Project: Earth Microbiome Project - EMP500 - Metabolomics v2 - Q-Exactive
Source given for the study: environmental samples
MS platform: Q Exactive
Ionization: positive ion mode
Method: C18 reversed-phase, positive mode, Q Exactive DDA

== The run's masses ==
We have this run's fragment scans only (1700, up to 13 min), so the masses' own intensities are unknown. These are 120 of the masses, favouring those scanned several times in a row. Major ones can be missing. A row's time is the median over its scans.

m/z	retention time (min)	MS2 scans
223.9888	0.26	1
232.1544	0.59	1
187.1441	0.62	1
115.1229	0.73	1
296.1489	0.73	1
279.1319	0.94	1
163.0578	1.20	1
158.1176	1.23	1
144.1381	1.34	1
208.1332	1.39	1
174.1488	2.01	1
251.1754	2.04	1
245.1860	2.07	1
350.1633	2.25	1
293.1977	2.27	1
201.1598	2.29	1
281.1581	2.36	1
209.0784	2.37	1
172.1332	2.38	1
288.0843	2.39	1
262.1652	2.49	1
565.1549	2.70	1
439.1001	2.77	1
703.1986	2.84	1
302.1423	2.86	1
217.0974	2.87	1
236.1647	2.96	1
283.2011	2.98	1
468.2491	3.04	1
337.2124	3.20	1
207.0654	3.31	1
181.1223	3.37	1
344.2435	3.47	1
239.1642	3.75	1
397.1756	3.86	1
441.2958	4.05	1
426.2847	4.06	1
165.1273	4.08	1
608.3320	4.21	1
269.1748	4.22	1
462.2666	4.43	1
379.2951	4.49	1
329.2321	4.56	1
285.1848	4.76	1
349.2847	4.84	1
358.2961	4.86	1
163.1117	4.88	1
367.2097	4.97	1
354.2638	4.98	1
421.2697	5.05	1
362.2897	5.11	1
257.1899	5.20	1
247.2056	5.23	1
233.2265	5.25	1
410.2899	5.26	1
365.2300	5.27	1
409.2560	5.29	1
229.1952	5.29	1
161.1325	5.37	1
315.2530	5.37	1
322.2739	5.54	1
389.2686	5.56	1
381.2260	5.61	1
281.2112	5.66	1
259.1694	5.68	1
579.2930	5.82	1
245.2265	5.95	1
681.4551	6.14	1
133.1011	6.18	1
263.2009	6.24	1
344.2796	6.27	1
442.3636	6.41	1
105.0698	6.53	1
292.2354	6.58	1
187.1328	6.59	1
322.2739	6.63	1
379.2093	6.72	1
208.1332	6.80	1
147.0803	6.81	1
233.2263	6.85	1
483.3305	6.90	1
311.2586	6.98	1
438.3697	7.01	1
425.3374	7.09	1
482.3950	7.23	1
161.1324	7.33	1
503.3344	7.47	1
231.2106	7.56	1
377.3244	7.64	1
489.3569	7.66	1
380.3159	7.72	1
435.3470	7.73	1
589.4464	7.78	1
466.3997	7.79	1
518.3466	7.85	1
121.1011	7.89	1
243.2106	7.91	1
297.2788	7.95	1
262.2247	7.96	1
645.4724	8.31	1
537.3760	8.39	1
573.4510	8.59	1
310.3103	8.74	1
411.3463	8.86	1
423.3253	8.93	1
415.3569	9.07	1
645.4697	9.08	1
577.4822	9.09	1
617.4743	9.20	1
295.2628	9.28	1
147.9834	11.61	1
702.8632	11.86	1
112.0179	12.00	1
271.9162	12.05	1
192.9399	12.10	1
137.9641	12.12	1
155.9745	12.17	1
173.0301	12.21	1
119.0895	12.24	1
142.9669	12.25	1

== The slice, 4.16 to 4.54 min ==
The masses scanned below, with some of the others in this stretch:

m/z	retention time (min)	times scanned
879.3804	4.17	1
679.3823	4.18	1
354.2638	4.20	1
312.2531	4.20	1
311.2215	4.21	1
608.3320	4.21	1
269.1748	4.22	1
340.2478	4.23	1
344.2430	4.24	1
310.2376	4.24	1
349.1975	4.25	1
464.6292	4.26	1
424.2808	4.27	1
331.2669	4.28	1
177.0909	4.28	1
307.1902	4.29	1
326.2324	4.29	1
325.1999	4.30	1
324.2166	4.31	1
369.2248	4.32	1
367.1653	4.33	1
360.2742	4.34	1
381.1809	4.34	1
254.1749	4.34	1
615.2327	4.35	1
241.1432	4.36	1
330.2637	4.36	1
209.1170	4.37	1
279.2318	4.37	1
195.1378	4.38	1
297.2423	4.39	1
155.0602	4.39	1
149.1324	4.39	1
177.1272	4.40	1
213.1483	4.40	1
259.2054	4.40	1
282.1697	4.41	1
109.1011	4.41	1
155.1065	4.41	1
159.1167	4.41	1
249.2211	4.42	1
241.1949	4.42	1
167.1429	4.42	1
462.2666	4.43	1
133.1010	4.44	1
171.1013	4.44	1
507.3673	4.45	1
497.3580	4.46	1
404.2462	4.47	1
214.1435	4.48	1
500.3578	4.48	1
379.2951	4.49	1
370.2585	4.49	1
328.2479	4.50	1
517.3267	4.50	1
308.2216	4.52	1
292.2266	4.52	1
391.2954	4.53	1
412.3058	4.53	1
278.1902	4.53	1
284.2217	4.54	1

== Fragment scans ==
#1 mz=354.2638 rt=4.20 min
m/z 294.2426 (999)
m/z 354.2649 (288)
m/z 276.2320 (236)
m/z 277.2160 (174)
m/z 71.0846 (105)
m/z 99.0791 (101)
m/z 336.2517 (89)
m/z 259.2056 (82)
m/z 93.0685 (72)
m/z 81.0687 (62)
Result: Ion formula C20H36NO4+; adduct and structure open. Confidence 1.00.
Assigned peaks:
- 354.2649: C20H36NO4+ (precursor)
- 294.2426: C18H32NO2+
- 277.2160: C18H29O2+
- 276.2320: C18H30NO+
- 259.2056: C18H27O+
- 71.0846: C5H11+

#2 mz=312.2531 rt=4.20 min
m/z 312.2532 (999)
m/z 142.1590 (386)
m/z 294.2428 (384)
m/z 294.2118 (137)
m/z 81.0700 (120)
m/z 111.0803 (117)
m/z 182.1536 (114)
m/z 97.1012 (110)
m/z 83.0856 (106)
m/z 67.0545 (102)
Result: Ion formula C18H34NO3+; adduct and structure open. Confidence 1.00.
Candidates for C18H30O3 [M+NH4]+, with the chance of each:
- 8-(5-hexylfuran-2-yl)octanoic acid, CCCCCCc1ccc(CCCCCCCC(=O)O)o1, p=15%
- none of these, p=85%
Assigned peaks:
- 312.2532: C18H34NO3+ (precursor)
- 294.2428: C18H32NO2+
- 182.1536: C11H20NO+
- 142.1590: C9H20N+
- 111.0803: C7H11O+
- 97.1012: C7H13+
- 83.0856: C6H11+
- 81.0700: C6H9+
- 67.0545: C5H7+

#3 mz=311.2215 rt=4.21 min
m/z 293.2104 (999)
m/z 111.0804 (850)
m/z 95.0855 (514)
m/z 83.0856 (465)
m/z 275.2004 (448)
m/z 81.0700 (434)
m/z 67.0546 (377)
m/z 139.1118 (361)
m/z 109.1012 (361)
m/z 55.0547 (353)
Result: Ion formula C18H31O4+; adduct and structure open. Confidence 1.00.
Assigned peaks:
- 293.2104: C18H29O3+
- 275.2004: C18H27O2+
- 139.1118: C9H15O+
- 111.0804: C7H11O+
- 109.1012: C8H13+
- 95.0855: C7H11+
- 83.0856: C6H11+
- 81.0700: C6H9+
- 67.0546: C5H7+
- 55.0547: C4H7+

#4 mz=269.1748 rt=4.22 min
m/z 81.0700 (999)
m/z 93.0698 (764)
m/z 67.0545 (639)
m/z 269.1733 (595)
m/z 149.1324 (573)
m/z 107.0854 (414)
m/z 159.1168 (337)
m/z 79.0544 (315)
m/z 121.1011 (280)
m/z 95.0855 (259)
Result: Ion formula C15H25O4+; adduct and structure open. Confidence 1.00.
Assigned peaks:
- 269.1733: C15H25O4+ (precursor)
- 159.1168: C12H15+
- 149.1324: C11H17+
- 107.0854: C8H11+
- 95.0855: C7H11+
- 93.0698: C7H9+
- 81.0700: C6H9+
- 79.0544: C6H7+
- 67.0545: C5H7+

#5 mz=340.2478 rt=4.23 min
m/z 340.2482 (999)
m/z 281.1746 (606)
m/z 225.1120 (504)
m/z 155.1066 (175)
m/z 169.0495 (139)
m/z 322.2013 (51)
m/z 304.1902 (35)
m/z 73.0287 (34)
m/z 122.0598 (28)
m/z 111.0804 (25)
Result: Tentative composition C19H34NO4+. Confidence 0.84.
Assigned peaks:
- 340.2482: C19H34NO4+ (precursor)
- 281.1746: C16H25O4+
- 225.1120: C12H17O4+
- 169.0495: C8H9O4+
- 155.1066: C9H15O2+
- 122.0598: C7H8NO+
- 111.0804: C7H11O+
- 73.0287: C3H5O2+

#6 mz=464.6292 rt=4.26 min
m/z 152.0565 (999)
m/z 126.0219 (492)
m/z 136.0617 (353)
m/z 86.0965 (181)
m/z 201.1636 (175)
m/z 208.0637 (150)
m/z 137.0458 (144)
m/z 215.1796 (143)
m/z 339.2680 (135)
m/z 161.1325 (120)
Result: Small ions: 161.1325 C12H17+, 137.0458 C5H5N4O+, 136.0617 C5H6N5+, 86.0965 C5H12N+. Commonly read as 136.0617 (protonated adenine), 86.0965 (leucine or isoleucine immonium), though other structures fit. Formula: undetermined. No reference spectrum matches.

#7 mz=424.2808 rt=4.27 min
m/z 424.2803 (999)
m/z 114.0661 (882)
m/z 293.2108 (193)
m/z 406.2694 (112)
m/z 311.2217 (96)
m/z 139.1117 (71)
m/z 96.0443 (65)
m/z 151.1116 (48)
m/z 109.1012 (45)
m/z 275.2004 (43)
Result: Tentative composition C22H38N3O5+. Confidence 0.55.
Assigned peaks:
- 424.2803: C22H38N3O5+ (precursor)
- 406.2694: C22H36N3O4+
- 311.2217: C18H31O4+
- 293.2108: C18H29O3+
- 275.2004: C18H27O2+
- 151.1116: C10H15O+
- 139.1117: C9H15O+
- 114.0661: C4H8N3O+
- 109.1012: C8H13+
- 96.0443: C5H6NO+

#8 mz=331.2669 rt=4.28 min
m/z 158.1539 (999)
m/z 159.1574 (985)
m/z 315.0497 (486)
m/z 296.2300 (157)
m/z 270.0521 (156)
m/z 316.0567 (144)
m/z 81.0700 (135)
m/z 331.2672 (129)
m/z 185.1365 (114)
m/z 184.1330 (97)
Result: Losses from the precursor: H2O + NH3 to 296.2300. Small ions: 81.0700 C6H9+. Formula: undetermined. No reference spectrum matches.

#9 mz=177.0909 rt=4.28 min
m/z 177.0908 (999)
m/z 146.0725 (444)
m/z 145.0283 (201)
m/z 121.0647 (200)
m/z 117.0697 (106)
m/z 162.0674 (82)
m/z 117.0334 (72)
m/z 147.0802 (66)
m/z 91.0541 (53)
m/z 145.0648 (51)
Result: Ion formula C11H13O2+; adduct and structure open. Confidence 1.00.
Assigned peaks:
- 177.0908: C11H13O2+ (precursor)
- 162.0674: C10H10O2+•
- 147.0802: C10H11O+
- 146.0725: C10H10O+•
- 145.0648: C10H9O+
- 121.0647: C8H9O+
- 117.0697: C9H9+
- 117.0334: C8H5O+
- 91.0541: C7H7+

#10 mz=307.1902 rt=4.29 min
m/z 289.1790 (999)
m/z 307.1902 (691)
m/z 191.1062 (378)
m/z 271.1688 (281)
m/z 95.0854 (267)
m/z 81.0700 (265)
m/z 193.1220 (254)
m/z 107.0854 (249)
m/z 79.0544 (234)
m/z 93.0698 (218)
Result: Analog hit: FA 18:2;O3 | [M+H-2H2O]+ | delta +13.9793 | +O -H2. Ion formula C18H27O4+. Most simply CH2 oxidized to a carbonyl, position undetermined. The scaffold is a hypothesis.
Assigned peaks:
- 307.1902: C18H27O4+ (precursor)
- 289.1790: C18H25O3+
- 271.1688: C18H23O2+
- 107.0854: C8H11+
- 95.0854: C7H11+
- 93.0698: C7H9+
- 81.0700: C6H9+
- 79.0544: C6H7+

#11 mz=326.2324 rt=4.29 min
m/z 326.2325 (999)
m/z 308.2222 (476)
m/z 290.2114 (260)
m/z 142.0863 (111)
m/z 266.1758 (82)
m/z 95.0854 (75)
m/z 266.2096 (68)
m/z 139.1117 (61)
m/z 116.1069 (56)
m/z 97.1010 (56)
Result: Ion formula C18H32NO4+; adduct and structure open. Confidence 0.98.
Assigned peaks:
- 326.2325: C18H32NO4+ (precursor)
- 308.2222: C18H30NO3+
- 290.2114: C18H28NO2+
- 266.1758: C15H24NO3+
- 142.0863: C7H12NO2+
- 139.1117: C9H15O+
- 116.1069: C6H14NO+
- 97.1010: C7H13+
- 95.0854: C7H11+

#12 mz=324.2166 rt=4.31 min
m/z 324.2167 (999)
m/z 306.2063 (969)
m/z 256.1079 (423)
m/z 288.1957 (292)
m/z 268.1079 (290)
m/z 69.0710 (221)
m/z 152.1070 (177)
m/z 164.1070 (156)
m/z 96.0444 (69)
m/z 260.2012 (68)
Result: C18H30NO4+; most likely C18H29NO4 as [M+H]+. No structure assigned. Confidence 0.70.
Assigned peaks:
- 324.2167: C18H30NO4+ (precursor)
- 306.2063: C18H28NO3+
- 288.1957: C18H26NO2+
- 260.2012: C17H26NO+
- 164.1070: C10H14NO+
- 152.1070: C9H14NO+
- 96.0444: C5H6NO+

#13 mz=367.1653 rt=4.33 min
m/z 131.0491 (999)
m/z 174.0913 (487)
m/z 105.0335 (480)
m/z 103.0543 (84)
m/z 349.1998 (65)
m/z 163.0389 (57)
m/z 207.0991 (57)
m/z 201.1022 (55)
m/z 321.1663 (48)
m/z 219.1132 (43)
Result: C21H23N2O4+; most likely C21H22N2O4 as [M+H]+. No structure assigned. Confidence 0.94.
Candidates, with the chance of each:
- O=C(C=Cc1ccccc1)NCCCC(NC(=O)c1ccccc1)C(=O)O as [M+H]+ (in silico), p=14%
- Cinmetacin, COc1ccc2c(c1)c(CC(=O)O)c(C)n2C(=O)C=Cc1ccccc1 as [M+NH4]+, p=8%
- O=C(C=Cc1ccccc1)NC(CCCNC(=O)c1ccccc1)C(=O)O as [M+H]+ (in silico), p=4%
- none of these, p=74%
Assigned peaks:
- 219.1132: C12H15N2O2+
- 201.1022: C12H13N2O+
- 174.0913: C11H12NO+
- 163.0389: C9H7O3+
- 131.0491: C9H7O+
- 105.0335: C7H5O+
- 103.0543: C8H7+

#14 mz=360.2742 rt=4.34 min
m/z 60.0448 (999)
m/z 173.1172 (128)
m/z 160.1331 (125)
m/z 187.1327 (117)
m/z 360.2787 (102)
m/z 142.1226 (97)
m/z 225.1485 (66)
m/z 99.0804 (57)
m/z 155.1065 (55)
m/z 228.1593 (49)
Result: C19H38NO5+; most likely C19H37NO5 as [M+H]+. No structure assigned. Confidence 0.85.
Assigned peaks:
- 228.1593: C12H22NO3+
- 187.1327: C10H19O3+
- 173.1172: C9H17O3+
- 160.1331: C8H18NO2+
- 155.1065: C9H15O2+
- 142.1226: C8H16NO+
- 99.0804: C6H11O+
- 60.0448: C2H6NO+

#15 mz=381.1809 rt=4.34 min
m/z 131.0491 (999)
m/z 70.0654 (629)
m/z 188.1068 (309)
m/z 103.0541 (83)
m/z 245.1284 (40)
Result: C22H25N2O4+; most likely C22H24N2O4 as [M+H]+. No structure assigned. Confidence 0.98.
Candidates for C22H24N2O4 [M+H]+, with the chance of each:
- O=C(C=Cc1ccccc1)NCCCC(NC(=O)Cc1ccccc1)C(=O)O (in silico), p=8%
- O=C(C=Cc1ccccc1)NC(CCCNC(=O)Cc1ccccc1)C(=O)O (in silico), p=5%
- none of these, p=87%
Assigned peaks:
- 245.1284: C14H17N2O2+
- 188.1068: C12H14NO+
- 131.0491: C9H7O+
- 103.0541: C8H7+
- 70.0654: C4H8N+

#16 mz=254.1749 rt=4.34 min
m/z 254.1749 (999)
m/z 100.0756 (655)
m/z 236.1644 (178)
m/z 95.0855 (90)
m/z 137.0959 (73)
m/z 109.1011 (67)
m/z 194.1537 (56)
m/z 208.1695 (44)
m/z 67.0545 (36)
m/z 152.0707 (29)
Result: C14H24NO3+; most likely C14H23NO3 as [M+H]+. No structure assigned. Confidence 0.84.
Assigned peaks:
- 254.1749: C14H24NO3+ (precursor)
- 236.1644: C14H22NO2+
- 208.1695: C13H22NO+
- 194.1537: C12H20NO+
- 152.0707: C8H10NO2+
- 137.0959: C9H13O+
- 109.1011: C8H13+
- 100.0756: C5H10NO+
- 95.0855: C7H11+
- 67.0545: C5H7+

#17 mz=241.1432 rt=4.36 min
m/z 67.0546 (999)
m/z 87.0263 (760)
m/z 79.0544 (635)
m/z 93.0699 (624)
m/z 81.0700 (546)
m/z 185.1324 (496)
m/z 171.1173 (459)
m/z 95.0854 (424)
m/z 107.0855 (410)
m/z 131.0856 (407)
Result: Losses from the precursor: C6H10O4 to 95.0854. Small ions: 107.0855 C8H11+, 95.0854 C7H11+, 93.0699 C7H9+, 81.0700 C6H9+, 79.0544 C6H7+, 67.0546 C5H7+. Formula: undetermined. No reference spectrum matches.

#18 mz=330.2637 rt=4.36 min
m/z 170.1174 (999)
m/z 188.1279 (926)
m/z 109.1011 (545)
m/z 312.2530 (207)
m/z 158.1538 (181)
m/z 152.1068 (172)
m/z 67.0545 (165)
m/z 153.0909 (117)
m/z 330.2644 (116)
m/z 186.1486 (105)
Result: C18H36NO4+; most likely C18H35NO4 as [M+H]+. No structure assigned. Confidence 0.77.
Assigned peaks:
- 330.2644: C18H36NO4+ (precursor)
- 312.2530: C18H34NO3+
- 188.1279: C9H18NO3+
- 186.1486: C10H20NO2+
- 170.1174: C9H16NO2+
- 158.1538: C9H20NO+
- 153.0909: C9H13O2+
- 152.1068: C9H14NO+
- 109.1011: C8H13+
- 67.0545: C5H7+

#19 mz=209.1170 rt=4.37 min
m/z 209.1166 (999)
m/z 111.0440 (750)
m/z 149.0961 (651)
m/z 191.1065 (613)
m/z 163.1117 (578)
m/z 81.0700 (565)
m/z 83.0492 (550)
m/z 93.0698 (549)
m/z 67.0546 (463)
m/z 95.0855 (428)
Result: Level 3: related to the [M+H-H2O]+ ion of 5-(6-Methyl-6-hydroxyheptyl)furan-2(5H)-one, CC(C)(O)CCCCCC1C=CC(=O)O1, with +O -H2 (+13.9793 Da). Ion formula C12H17O3+. The link is tentative.
Assigned peaks:
- 209.1166: C12H17O3+ (precursor)
- 191.1065: C12H15O2+
- 163.1117: C11H15O+
- 149.0961: C10H13O+
- 111.0440: C6H7O2+
- 95.0855: C7H11+
- 93.0698: C7H9+
- 83.0492: C5H7O+
- 81.0700: C6H9+
- 67.0546: C5H7+

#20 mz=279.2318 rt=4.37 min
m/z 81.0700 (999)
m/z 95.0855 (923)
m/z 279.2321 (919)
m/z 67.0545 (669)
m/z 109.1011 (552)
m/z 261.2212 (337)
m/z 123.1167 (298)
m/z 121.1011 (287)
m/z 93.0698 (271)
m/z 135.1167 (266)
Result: Ion formula C18H31O2+; adduct and structure open. Confidence 1.00. Class: Fatty Acyls.
Assigned peaks:
- 279.2321: C18H31O2+ (precursor)
- 261.2212: C18H29O+
- 135.1167: C10H15+
- 123.1167: C9H15+
- 109.1011: C8H13+
- 95.0855: C7H11+
- 93.0698: C7H9+
- 81.0700: C6H9+
- 67.0545: C5H7+

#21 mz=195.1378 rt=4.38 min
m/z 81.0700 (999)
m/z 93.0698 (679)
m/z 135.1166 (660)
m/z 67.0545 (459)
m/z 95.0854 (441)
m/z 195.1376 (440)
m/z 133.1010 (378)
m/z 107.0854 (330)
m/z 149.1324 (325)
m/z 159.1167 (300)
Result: Ion formula C12H19O2+; adduct and structure open. Confidence 1.00.
Assigned peaks:
- 195.1376: C12H19O2+ (precursor)
- 159.1167: C12H15+
- 149.1324: C11H17+
- 135.1166: C10H15+
- 107.0854: C8H11+
- 95.0854: C7H11+
- 93.0698: C7H9+
- 81.0700: C6H9+
- 67.0545: C5H7+

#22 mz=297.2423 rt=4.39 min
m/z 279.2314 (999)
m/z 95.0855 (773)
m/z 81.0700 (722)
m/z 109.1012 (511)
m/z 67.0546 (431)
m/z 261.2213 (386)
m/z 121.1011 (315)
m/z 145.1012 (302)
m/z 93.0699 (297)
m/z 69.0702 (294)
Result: Ion formula C18H33O3+; adduct and structure open. Confidence 1.00.
Assigned peaks:
- 279.2314: C18H31O2+
- 261.2213: C18H29O+
- 145.1012: C11H13+
- 109.1012: C8H13+
- 95.0855: C7H11+
- 93.0699: C7H9+
- 81.0700: C6H9+
- 69.0702: C5H9+
- 67.0546: C5H7+

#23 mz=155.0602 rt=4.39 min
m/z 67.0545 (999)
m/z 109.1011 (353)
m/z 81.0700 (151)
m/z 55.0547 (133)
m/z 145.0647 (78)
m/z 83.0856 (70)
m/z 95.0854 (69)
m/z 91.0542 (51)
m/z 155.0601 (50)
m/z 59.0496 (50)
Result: Small ions: 95.0854 C7H11+, 91.0542 C7H7+. Formula: undetermined. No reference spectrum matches.

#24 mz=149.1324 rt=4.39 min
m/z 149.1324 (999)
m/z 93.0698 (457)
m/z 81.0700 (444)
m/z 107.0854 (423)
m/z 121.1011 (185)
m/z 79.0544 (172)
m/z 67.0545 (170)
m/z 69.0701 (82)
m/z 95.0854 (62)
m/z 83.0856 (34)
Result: Ion formula C11H17+; adduct and structure open. Confidence 1.00.
Assigned peaks:
- 149.1324: C11H17+ (precursor)
- 107.0854: C8H11+
- 95.0854: C7H11+
- 93.0698: C7H9+
- 83.0856: C6H11+
- 81.0700: C6H9+
- 79.0544: C6H7+
- 69.0701: C5H9+
- 67.0545: C5H7+

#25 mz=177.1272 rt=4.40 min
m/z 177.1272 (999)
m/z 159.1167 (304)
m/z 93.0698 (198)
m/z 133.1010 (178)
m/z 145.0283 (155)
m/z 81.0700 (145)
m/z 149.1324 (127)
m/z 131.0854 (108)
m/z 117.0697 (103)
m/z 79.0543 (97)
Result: Ion formula C12H17O+; adduct and structure open. Confidence 1.00.
Assigned peaks:
- 177.1272: C12H17O+ (precursor)
- 159.1167: C12H15+
- 149.1324: C11H17+
- 131.0854: C10H11+
- 117.0697: C9H9+
- 93.0698: C7H9+
- 81.0700: C6H9+
- 79.0543: C6H7+

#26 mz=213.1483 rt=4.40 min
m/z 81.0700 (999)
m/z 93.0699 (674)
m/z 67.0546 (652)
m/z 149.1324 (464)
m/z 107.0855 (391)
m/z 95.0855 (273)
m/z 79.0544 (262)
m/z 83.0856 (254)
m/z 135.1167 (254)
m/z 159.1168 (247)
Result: Ion formula C12H21O3+; adduct and structure open. Confidence 1.00.
Assigned peaks:
- 159.1168: C12H15+
- 149.1324: C11H17+
- 135.1167: C10H15+
- 107.0855: C8H11+
- 95.0855: C7H11+
- 93.0699: C7H9+
- 83.0856: C6H11+
- 81.0700: C6H9+
- 79.0544: C6H7+
- 67.0546: C5H7+

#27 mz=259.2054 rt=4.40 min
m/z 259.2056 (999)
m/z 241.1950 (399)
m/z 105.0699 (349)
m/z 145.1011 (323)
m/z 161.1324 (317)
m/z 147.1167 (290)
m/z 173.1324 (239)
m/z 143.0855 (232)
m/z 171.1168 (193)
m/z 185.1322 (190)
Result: Ion formula C18H27O+; adduct and structure open. Confidence 1.00. Class: Fatty Acyls.
Assigned peaks:
- 259.2056: C18H27O+ (precursor)
- 241.1950: C18H25+
- 185.1322: C14H17+
- 173.1324: C13H17+
- 171.1168: C13H15+
- 161.1324: C12H17+
- 147.1167: C11H15+
- 145.1011: C11H13+
- 143.0855: C11H11+
- 105.0699: C8H9+

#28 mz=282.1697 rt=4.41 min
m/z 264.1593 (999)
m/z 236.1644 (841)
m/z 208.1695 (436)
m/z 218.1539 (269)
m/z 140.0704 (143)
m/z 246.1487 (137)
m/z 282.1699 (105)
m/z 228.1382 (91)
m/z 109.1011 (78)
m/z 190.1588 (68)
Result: C15H24NO4+; most likely C15H23NO4 as [M+H]+. No structure assigned. Confidence 0.85.
Candidates for C15H23NO4 [M+H]+, with the chance of each:
- Myxofacycline C, CC(C)CCCCC(=O)c1cc(CCCC(=O)O)no1, p=8%
- CCC1C(=O)NC(C=O)(C(O)C2C=CCCC2)C1(C)O, p=7%
- Dainic Acid A, CC(C)=CCC=C(C)C1CNC(C(=O)O)C1CC(=O)O, p=6%
- CC12OC(=O)C1(CC1CCCCC1)NC(=O)C2CCO (in silico), p=4%
- CC=CCCCCC(O)C12NC(=O)C(C)C1(C)OC2=O, p=4%
- none of these, p=71%
Assigned peaks:
- 282.1699: C15H24NO4+ (precursor)
- 264.1593: C15H22NO3+
- 246.1487: C15H20NO2+
- 236.1644: C14H22NO2+
- 228.1382: C15H18NO+
- 218.1539: C14H20NO+
- 208.1695: C13H22NO+
- 190.1588: C13H20N+
- 140.0704: C7H10NO2+
- 109.1011: C8H13+

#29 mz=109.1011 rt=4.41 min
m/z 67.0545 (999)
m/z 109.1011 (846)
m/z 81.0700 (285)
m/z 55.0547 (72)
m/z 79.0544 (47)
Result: Ion formula C8H13+; adduct and structure open. Confidence 1.00.
Assigned peaks:
- 109.1011: C8H13+ (precursor)
- 81.0700: C6H9+
- 79.0544: C6H7+
- 67.0545: C5H7+
- 55.0547: C4H7+

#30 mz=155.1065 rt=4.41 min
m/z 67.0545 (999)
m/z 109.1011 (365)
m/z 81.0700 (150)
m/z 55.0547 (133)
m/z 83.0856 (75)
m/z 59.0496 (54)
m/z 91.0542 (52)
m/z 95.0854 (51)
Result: Ion formula C9H15O2+; adduct and structure open. Confidence 1.00.
Assigned peaks:
- 109.1011: C8H13+
- 95.0854: C7H11+
- 91.0542: C7H7+
- 83.0856: C6H11+
- 81.0700: C6H9+
- 67.0545: C5H7+
- 59.0496: C3H7O+
- 55.0547: C4H7+

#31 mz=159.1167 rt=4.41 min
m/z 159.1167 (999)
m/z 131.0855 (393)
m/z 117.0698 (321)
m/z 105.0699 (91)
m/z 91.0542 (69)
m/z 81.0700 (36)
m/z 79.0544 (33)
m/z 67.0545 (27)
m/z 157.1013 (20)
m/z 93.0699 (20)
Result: Ion formula C12H15+; adduct and structure open. Confidence 1.00.
Assigned peaks:
- 159.1167: C12H15+ (precursor)
- 131.0855: C10H11+
- 117.0698: C9H9+
- 105.0699: C8H9+
- 93.0699: C7H9+
- 91.0542: C7H7+
- 81.0700: C6H9+
- 79.0544: C6H7+
- 67.0545: C5H7+

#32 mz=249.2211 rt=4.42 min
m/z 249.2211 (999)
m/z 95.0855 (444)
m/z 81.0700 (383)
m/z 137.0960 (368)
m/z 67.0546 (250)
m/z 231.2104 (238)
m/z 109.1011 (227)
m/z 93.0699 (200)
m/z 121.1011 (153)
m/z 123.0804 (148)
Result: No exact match. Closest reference: b-Caryophyllene oxide, C=C1CCC2OC2(C)CCC2C1CC2(C)C ([M+H]+ 221.1900), shifted by +28.0313 (+C2H4). Ion C17H29O+, neutral C17H28O.
Assigned peaks:
- 249.2211: C17H29O+ (precursor)
- 231.2104: C17H27+
- 137.0960: C9H13O+
- 123.0804: C8H11O+
- 109.1011: C8H13+
- 95.0855: C7H11+
- 93.0699: C7H9+
- 81.0700: C6H9+
- 67.0546: C5H7+

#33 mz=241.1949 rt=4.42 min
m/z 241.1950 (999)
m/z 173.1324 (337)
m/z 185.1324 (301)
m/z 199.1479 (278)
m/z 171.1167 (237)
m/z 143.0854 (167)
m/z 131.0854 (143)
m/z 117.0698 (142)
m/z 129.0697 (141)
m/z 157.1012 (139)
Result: Ion formula C18H25+; adduct and structure open. Confidence 0.99.
Assigned peaks:
- 241.1950: C18H25+ (precursor)
- 199.1479: C15H19+
- 185.1324: C14H17+
- 173.1324: C13H17+
- 171.1167: C13H15+
- 157.1012: C12H13+
- 143.0854: C11H11+
- 131.0854: C10H11+
- 129.0697: C10H9+
- 117.0698: C9H9+

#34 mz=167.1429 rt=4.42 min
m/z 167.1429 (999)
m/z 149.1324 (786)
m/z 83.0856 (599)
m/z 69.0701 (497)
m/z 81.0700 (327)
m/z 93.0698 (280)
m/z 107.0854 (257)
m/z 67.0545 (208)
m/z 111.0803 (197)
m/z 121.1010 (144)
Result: Level 3: related to the [M+H-2H2O]+ ion of 12-Hydroxy lauric acid, O=C(O)CCCCCCCCCCCO, with -CH2 (-14.0157 Da). That gives C11H19O+.
Assigned peaks:
- 167.1429: C11H19O+ (precursor)
- 149.1324: C11H17+
- 111.0803: C7H11O+
- 107.0854: C8H11+
- 93.0698: C7H9+
- 83.0856: C6H11+
- 81.0700: C6H9+
- 69.0701: C5H9+
- 67.0545: C5H7+

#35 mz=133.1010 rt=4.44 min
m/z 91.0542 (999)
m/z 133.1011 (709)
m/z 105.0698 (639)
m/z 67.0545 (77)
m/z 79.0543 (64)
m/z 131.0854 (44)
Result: Ion formula C10H13+; adduct and structure open. Confidence 1.00.
Assigned peaks:
- 105.0698: C8H9+
- 91.0542: C7H7+
- 79.0543: C6H7+
- 67.0545: C5H7+

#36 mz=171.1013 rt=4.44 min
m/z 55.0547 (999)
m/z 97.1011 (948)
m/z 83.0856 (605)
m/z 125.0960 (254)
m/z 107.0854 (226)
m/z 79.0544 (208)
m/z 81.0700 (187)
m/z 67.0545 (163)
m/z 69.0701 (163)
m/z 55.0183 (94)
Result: Ion formula C9H15O3+; adduct and structure open. Confidence 1.00. Class: Lactones.
Assigned peaks:
- 125.0960: C8H13O+
- 107.0854: C8H11+
- 97.1011: C7H13+
- 83.0856: C6H11+
- 81.0700: C6H9+
- 79.0544: C6H7+
- 69.0701: C5H9+
- 67.0545: C5H7+
- 55.0547: C4H7+
- 55.0183: C3H3O+

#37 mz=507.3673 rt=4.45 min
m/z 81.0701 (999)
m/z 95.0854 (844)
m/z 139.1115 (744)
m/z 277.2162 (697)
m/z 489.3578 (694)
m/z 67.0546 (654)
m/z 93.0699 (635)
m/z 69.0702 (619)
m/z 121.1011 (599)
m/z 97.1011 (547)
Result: Ion formula C30H51O6+; adduct and structure open. Confidence 0.98.
Assigned peaks:
- 489.3578: C30H49O5+
- 277.2162: C18H29O2+
- 139.1115: C9H15O+
- 97.1011: C7H13+
- 95.0854: C7H11+
- 93.0699: C7H9+
- 81.0701: C6H9+
- 69.0702: C5H9+
- 67.0546: C5H7+

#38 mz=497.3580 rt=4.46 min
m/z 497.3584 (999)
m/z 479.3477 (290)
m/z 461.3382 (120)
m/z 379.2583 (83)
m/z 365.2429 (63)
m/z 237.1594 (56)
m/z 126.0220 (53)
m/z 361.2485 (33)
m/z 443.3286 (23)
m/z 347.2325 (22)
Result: Tentative composition C27H49N2O6+. Confidence 0.77.
Assigned peaks:
- 497.3584: C27H49N2O6+ (precursor)
- 479.3477: C27H47N2O5+
- 461.3382: C27H45N2O4+
- 379.2583: C21H35N2O4+
- 365.2429: C20H33N2O4+
- 237.1594: C13H21N2O2+

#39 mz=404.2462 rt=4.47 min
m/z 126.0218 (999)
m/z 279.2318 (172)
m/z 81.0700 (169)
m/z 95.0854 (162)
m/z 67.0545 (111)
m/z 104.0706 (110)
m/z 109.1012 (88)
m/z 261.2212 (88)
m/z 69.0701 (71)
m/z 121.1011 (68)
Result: C20H38NO5S+; most likely C20H37NO5S as [M+H]+. No structure assigned. Confidence 0.84. Class: Fatty Acyls.
Assigned peaks:
- 279.2318: C18H31O2+
- 261.2212: C18H29O+
- 126.0218: C2H8NO3S+
- 109.1012: C8H13+
- 104.0706: C4H10NO2+
- 95.0854: C7H11+
- 81.0700: C6H9+
- 69.0701: C5H9+
- 67.0545: C5H7+

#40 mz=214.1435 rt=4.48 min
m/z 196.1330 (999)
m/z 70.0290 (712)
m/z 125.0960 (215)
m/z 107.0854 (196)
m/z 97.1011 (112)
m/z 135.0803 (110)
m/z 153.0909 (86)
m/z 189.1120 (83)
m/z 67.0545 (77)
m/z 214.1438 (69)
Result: Ion formula C11H20NO3+; adduct and structure open. Confidence 1.00.
Assigned peaks:
- 214.1438: C11H20NO3+ (precursor)
- 196.1330: C11H18NO2+
- 153.0909: C9H13O2+
- 135.0803: C9H11O+
- 125.0960: C8H13O+
- 107.0854: C8H11+
- 97.1011: C7H13+
- 70.0290: C3H4NO+
- 67.0545: C5H7+

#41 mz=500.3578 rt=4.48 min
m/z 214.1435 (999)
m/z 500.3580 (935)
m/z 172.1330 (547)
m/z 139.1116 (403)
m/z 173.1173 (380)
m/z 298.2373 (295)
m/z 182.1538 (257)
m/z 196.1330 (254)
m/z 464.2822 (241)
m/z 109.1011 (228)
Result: Tentative composition C27H50NO7+. Confidence 0.74.
Assigned peaks:
- 500.3580: C27H50NO7+ (precursor)
- 298.2373: C17H32NO3+
- 214.1435: C11H20NO3+
- 196.1330: C11H18NO2+
- 182.1538: C11H20NO+
- 173.1173: C9H17O3+
- 172.1330: C9H18NO2+
- 139.1116: C9H15O+
- 109.1011: C8H13+

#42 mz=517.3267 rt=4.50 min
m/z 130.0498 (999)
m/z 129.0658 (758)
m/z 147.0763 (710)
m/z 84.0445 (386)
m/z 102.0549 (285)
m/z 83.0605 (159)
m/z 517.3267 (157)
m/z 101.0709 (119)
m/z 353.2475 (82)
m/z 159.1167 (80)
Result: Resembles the [M+H-2H2O]+ spectrum of Gln-aMCA (CC(CCC(=O)NC(CCC(N)=O)C(=O)O)C1CCC2C3C(O)C(O)C4CC(O)CCC4(C)C3CCC12C, m/z 501.3323); the precursor differs by +O. That gives C29H45N2O6+. Most simply an extra oxygen (hydroxylated or oxidized form), position undetermined. Treat the relationship as a lead only.
Assigned peaks:
- 517.3267: C29H45N2O6+ (precursor)
- 353.2475: C24H33O2+
- 159.1167: C12H15+
- 147.0763: C5H11N2O3+
- 130.0498: C5H8NO3+
- 129.0658: C5H9N2O2+
- 102.0549: C4H8NO2+
- 101.0709: C4H9N2O+
- 84.0445: C4H6NO+
- 83.0605: C4H7N2+

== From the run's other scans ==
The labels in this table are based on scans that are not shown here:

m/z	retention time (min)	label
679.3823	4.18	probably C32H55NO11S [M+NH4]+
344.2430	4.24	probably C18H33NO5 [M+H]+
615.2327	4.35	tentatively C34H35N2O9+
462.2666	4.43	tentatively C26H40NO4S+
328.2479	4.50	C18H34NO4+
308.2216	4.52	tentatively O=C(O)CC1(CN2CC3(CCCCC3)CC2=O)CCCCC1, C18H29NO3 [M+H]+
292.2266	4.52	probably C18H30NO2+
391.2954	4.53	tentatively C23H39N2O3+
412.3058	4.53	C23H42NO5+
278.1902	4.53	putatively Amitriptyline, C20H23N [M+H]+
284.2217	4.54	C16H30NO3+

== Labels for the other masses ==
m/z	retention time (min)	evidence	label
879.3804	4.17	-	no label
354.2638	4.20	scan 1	C20H36NO4+
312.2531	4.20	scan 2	C18H34NO3+
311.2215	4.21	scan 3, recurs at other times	C18H31O4+ (perhaps background, or a peak's tail)
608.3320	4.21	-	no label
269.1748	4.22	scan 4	C15H25O4+
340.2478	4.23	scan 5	tentatively C19H34NO4+
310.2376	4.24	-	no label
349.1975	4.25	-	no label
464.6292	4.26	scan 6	no label
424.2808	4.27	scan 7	tentatively C22H38N3O5+
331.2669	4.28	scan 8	no label
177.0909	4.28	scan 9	C11H13O2+
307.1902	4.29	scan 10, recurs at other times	C18H27O4+ (perhaps background, or a peak's tail)
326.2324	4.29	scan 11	C18H32NO4+
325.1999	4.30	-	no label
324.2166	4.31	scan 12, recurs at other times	probably C18H29NO4 [M+H]+ (perhaps background, or a peak's tail)
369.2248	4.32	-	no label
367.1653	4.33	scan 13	probably C21H22N2O4 [M+H]+
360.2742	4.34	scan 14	probably C19H37NO5 [M+H]+
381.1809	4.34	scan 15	probably C22H24N2O4 [M+H]+
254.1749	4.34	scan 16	probably C14H23NO3 [M+H]+
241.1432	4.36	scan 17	no label
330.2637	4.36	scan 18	probably C18H35NO4 [M+H]+
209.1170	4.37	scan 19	C12H17O3+
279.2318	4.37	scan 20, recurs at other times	C18H31O2+ (perhaps background, or a peak's tail)
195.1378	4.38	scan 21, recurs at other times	C12H19O2+ (perhaps background, or a peak's tail)
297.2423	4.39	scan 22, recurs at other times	C18H33O3+ (perhaps background, or a peak's tail)
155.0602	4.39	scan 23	no label
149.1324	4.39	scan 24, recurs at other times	C11H17+ (perhaps background, or a peak's tail)
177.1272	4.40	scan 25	C12H17O+
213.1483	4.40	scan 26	C12H21O3+
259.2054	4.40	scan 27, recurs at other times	C18H27O+ (perhaps background, or a peak's tail)
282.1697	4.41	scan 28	probably C15H23NO4 [M+H]+
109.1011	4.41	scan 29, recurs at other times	C8H13+ (perhaps background, or a peak's tail)
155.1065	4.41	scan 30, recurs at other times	C9H15O2+ (perhaps background, or a peak's tail)
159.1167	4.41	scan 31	C12H15+
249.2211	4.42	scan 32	probably C17H28O [M+H]+
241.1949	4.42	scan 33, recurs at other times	C18H25+ (perhaps background, or a peak's tail)
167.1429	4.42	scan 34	C11H19O+
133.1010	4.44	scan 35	C10H13+
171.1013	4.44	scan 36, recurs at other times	C9H15O3+ (perhaps background, or a peak's tail)
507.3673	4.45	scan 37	C30H51O6+
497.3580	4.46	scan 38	tentatively C27H49N2O6+
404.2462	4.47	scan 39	probably C20H37NO5S [M+H]+
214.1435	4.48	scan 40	C11H20NO3+
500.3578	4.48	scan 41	tentatively C27H50NO7+
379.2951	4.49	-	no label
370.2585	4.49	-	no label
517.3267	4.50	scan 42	C29H45N2O6+